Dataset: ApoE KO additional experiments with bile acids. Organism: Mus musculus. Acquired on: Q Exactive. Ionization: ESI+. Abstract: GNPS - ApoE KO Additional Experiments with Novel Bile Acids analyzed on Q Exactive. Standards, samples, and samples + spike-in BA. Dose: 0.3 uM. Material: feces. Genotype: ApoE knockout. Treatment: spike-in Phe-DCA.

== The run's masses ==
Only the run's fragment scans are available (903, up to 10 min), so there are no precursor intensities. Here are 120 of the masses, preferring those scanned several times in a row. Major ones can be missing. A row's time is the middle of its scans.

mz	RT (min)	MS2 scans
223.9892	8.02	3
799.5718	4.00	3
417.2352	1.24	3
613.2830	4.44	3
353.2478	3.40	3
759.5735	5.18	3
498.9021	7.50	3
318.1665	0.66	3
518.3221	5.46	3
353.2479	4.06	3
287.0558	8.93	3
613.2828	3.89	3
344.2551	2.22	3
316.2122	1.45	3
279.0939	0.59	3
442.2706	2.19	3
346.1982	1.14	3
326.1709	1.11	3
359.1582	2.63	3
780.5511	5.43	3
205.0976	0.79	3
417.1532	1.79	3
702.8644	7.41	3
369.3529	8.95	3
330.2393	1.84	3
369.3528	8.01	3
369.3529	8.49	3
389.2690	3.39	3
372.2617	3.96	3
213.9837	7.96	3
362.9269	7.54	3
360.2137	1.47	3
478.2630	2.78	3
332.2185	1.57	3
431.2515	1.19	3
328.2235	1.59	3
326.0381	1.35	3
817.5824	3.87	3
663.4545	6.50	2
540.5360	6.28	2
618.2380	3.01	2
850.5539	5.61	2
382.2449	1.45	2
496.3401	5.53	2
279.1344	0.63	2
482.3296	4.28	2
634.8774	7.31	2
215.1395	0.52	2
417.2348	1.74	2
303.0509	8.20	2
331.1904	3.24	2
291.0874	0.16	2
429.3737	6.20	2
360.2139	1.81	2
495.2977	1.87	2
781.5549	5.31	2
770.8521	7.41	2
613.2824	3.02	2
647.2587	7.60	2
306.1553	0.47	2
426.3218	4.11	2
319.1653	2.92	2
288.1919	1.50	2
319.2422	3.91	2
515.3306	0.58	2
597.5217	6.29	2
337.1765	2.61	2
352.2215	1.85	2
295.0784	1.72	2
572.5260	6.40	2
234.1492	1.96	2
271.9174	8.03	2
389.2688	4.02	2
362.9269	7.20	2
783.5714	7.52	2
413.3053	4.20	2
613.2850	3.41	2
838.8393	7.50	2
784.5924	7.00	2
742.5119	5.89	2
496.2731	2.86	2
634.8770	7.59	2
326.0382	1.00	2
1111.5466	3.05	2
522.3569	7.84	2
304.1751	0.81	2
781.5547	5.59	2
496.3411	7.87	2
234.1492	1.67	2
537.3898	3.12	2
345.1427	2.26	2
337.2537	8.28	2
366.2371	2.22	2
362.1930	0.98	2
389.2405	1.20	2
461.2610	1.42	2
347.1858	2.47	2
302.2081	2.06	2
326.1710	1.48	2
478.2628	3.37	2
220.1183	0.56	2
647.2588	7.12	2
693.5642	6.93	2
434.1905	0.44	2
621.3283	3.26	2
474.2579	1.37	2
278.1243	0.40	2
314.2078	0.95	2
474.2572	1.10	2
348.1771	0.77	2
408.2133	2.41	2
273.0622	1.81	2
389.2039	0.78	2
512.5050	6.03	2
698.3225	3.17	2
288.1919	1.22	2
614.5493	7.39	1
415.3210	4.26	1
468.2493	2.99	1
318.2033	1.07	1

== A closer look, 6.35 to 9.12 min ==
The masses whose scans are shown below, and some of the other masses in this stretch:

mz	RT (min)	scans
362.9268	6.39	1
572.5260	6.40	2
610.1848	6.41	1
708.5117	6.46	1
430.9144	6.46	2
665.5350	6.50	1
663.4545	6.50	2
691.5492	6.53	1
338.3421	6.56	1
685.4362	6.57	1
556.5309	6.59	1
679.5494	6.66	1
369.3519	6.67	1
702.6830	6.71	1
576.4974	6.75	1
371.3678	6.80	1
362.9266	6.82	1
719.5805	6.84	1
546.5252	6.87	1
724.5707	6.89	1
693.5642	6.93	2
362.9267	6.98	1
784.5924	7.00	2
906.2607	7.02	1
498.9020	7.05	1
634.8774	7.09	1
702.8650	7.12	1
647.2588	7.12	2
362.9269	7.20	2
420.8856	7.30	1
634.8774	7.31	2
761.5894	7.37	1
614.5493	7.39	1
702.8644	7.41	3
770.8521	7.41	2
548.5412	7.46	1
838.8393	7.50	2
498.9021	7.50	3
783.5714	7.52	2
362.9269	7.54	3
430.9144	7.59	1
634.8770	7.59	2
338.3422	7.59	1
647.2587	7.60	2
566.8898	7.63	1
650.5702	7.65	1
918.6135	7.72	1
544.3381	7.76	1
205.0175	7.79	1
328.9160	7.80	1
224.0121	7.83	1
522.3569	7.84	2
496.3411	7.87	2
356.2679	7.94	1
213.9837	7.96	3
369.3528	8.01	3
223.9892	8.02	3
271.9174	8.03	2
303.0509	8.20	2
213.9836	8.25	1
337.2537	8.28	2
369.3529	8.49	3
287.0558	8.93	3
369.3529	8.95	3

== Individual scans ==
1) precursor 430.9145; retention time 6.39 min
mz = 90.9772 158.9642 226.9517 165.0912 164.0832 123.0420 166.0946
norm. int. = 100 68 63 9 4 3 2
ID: Reads as salt cluster ion.

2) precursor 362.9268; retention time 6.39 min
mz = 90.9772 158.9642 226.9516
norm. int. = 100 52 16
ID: Reads as salt cluster ion.

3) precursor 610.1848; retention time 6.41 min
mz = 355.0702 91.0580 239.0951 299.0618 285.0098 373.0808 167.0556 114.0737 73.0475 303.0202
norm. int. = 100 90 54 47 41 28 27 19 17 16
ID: Reads as siloxane background ion.

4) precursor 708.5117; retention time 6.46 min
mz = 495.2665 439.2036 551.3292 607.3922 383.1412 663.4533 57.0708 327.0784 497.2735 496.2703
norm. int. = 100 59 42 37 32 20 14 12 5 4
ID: Mass differences fit C2H7N to 663.4533. Ranked ion formulas (unconfirmed): C44H71NO4P+, score 0.14.

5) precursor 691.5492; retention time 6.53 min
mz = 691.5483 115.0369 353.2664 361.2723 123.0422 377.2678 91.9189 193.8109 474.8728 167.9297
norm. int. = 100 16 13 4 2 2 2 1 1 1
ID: Fragments: 353.2664 C19H38NaO4+, 115.0369 C3H8NaO3+. Tentative composition C40H76NaO7+.

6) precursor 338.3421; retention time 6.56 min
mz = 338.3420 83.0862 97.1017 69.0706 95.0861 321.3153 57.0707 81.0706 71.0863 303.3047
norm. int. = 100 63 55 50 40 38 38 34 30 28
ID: Mass differences fit NH3 to 321.3153, H2O + NH3 to 303.3047. Fragments: 321.3153 C22H41O+, 97.1017 C7H13+, 95.0861 C7H11+, 83.0862 C6H11+, 69.0706 C5H9+, 57.0707 C4H9+. Likely formula C22H43NO ([M+H]+, ion C22H44NO+).

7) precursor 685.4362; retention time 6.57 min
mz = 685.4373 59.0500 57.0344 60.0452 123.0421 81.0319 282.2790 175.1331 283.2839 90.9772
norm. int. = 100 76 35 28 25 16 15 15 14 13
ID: Tentative composition C42H63NaO4P+. Another ion of the same compound would help confirm this.

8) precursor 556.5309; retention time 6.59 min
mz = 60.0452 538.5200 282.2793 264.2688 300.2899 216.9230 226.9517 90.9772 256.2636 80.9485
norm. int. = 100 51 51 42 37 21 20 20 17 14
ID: Mass differences fit H2O to 538.5200. Fragment formulas: 538.5200 C34H68NO3+, 300.2899 C18H38NO2+, 282.2793 C18H36NO+, 264.2688 C18H34N+, 256.2636 C16H34NO+, 60.0452 C2H6NO+. Tentatively the lipid Cer 34:0;O3 (C34H69NO4, [M+H]+).

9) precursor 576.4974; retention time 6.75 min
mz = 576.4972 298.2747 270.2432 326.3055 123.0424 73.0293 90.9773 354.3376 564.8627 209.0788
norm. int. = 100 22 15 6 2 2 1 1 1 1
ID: Ranked ion formulas (unconfirmed): C36H66NO4+, score 0.30.

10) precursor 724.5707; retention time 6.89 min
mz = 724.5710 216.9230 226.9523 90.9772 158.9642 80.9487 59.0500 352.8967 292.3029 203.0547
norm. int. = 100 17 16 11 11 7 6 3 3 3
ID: Not annotated.

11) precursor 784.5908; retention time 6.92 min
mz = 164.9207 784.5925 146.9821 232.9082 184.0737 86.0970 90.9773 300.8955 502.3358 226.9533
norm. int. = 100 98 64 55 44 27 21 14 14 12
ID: Small ions: 86.0970 C5H12N+.

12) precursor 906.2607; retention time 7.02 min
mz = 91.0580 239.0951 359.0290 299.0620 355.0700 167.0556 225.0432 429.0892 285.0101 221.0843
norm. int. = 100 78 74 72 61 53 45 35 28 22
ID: Reads as siloxane background ion.

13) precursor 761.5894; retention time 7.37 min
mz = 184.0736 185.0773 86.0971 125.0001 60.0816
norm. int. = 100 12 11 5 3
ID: Likely the lipid PC 34:1 (C42H82NO8P, [M+H]+). What was isolated is the M+1 isotope of that ion.

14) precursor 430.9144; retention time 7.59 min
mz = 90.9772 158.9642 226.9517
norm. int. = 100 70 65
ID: Reads as salt cluster ion.

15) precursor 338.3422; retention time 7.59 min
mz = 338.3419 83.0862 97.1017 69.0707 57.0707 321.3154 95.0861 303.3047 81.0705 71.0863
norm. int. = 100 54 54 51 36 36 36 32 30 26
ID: Mass differences fit NH3 to 321.3154, H2O + NH3 to 303.3047. Assigned product ions: 97.1017 C7H13+, 83.0862 C6H11+, 69.0707 C5H9+. Likely formula C22H43NO ([M+H]+, ion C22H44NO+).

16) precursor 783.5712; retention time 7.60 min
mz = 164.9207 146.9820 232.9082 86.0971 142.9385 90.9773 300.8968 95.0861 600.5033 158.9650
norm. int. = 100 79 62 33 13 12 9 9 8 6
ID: Composition C42H82NNaO8P+; not identified further. What was isolated is the M+1 isotope of that ion.

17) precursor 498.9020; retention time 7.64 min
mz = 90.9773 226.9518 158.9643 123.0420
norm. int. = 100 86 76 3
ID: Reads as salt cluster ion.

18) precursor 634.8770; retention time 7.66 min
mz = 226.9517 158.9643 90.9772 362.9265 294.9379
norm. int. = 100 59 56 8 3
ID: Reads as salt cluster ion.

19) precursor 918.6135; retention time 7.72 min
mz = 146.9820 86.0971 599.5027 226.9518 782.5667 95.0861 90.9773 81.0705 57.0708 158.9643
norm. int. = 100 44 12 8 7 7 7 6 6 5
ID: Small ions: 95.0861 C7H11+, 86.0971 C5H12N+, 81.0705 C6H9+.

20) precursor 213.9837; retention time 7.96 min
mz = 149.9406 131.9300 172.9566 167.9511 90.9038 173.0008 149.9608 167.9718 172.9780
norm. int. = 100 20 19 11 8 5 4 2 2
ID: Reads as inorganic or metal-containing ion.

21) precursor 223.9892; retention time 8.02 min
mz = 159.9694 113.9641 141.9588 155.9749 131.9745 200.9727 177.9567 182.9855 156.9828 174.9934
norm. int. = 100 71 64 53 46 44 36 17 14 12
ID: Reads as inorganic or metal-containing ion.

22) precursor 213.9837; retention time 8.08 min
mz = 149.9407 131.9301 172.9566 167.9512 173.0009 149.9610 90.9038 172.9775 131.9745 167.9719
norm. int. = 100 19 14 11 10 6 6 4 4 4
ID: Reads as inorganic or metal-containing ion.

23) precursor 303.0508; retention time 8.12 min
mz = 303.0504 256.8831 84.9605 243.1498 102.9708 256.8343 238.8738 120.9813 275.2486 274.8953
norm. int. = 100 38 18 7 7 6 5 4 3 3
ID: Reads as inorganic or metal-containing ion.

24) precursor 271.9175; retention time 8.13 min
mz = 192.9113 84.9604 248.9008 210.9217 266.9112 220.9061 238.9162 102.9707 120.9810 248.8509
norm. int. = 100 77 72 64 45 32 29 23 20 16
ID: Reads as inorganic or metal-containing ion.

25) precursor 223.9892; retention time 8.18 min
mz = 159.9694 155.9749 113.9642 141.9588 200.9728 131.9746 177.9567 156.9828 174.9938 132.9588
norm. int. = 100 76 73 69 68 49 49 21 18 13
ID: Reads as inorganic or metal-containing ion.

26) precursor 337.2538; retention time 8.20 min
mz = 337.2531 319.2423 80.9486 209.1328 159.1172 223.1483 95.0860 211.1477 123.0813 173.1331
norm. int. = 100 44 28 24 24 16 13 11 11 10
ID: Assigned ions: 319.2423 C24H31+, 209.1328 C16H17+, 159.1172 C12H15+. Tentative composition C24H33O+.

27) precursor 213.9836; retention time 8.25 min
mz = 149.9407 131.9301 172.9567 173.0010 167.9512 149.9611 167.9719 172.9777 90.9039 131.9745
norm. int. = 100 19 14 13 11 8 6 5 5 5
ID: Reads as inorganic or metal-containing ion.

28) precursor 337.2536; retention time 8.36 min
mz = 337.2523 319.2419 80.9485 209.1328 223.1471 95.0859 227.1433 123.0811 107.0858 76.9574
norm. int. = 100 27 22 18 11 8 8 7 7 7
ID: Tentative composition C24H33O+. This scan alone may not settle the call.

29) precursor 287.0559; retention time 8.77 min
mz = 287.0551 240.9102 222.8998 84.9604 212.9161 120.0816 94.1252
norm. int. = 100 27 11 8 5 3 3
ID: Reads as inorganic or metal-containing ion.

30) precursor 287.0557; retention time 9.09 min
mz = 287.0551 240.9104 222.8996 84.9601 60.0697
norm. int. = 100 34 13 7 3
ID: Reads as inorganic or metal-containing ion.

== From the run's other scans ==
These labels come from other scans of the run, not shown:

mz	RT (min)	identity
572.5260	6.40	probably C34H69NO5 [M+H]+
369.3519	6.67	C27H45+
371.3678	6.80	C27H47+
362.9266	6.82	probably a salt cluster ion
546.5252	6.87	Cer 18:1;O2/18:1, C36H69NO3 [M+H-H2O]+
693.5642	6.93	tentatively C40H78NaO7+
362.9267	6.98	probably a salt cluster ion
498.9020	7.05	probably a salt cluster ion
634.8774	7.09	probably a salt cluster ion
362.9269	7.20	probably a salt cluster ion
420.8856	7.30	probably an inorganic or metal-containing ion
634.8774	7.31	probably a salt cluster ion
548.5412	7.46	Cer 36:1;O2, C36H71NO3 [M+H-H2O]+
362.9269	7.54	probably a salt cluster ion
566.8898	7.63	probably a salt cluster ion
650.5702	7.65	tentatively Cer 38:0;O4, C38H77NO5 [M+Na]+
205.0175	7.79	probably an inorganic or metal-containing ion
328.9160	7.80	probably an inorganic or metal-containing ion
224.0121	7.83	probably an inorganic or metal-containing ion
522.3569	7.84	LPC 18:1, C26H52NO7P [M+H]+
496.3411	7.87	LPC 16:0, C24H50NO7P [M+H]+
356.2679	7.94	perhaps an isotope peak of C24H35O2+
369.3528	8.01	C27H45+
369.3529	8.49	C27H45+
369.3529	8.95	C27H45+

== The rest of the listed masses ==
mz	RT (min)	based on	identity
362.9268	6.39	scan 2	probably a salt cluster ion
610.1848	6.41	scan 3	probably a siloxane background ion
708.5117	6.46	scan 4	unknown
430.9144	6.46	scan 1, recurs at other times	probably a salt cluster ion (perhaps background, or a peak's tail)
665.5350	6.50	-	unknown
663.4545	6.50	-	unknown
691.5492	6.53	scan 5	tentatively C40H76NaO7+
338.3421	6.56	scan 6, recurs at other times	probably C22H43NO [M+H]+ (perhaps background, or a peak's tail)
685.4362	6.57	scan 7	tentatively C42H63NaO4P+
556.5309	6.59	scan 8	tentatively Cer 34:0;O3, C34H69NO4 [M+H]+
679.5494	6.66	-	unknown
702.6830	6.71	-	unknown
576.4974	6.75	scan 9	unknown
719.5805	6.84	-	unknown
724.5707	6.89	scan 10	unknown
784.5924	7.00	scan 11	unknown
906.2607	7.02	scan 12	probably a siloxane background ion
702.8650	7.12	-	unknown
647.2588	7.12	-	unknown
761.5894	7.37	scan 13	perhaps an isotope peak of C42H83NO8P+
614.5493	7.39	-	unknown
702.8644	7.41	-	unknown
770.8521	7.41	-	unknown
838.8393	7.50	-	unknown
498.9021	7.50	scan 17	probably a salt cluster ion
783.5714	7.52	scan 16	perhaps an isotope peak of C42H82NNaO8P+
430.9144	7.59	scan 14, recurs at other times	probably a salt cluster ion (perhaps background, or a peak's tail)
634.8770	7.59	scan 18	probably a salt cluster ion
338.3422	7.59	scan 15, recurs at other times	probably C22H43NO [M+H]+ (perhaps background, or a peak's tail)
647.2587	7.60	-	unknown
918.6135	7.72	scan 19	unknown
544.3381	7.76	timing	probably [M+Na]+ of the molecule that gives 522.3569 (LPC 18:1)
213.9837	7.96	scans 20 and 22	probably an inorganic or metal-containing ion
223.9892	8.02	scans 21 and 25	probably an inorganic or metal-containing ion
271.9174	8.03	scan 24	probably an inorganic or metal-containing ion
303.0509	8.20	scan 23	probably an inorganic or metal-containing ion
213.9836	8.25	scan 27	probably an inorganic or metal-containing ion
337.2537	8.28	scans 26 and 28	tentatively C24H33O+
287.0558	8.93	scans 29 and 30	probably an inorganic or metal-containing ion

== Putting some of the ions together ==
- At 7.84 min, 2 masses probably come from one molecule, LPC 18:1 (C26H52NO7P): 522.3569 [M+H]+ and 544.3381 [M+Na]+.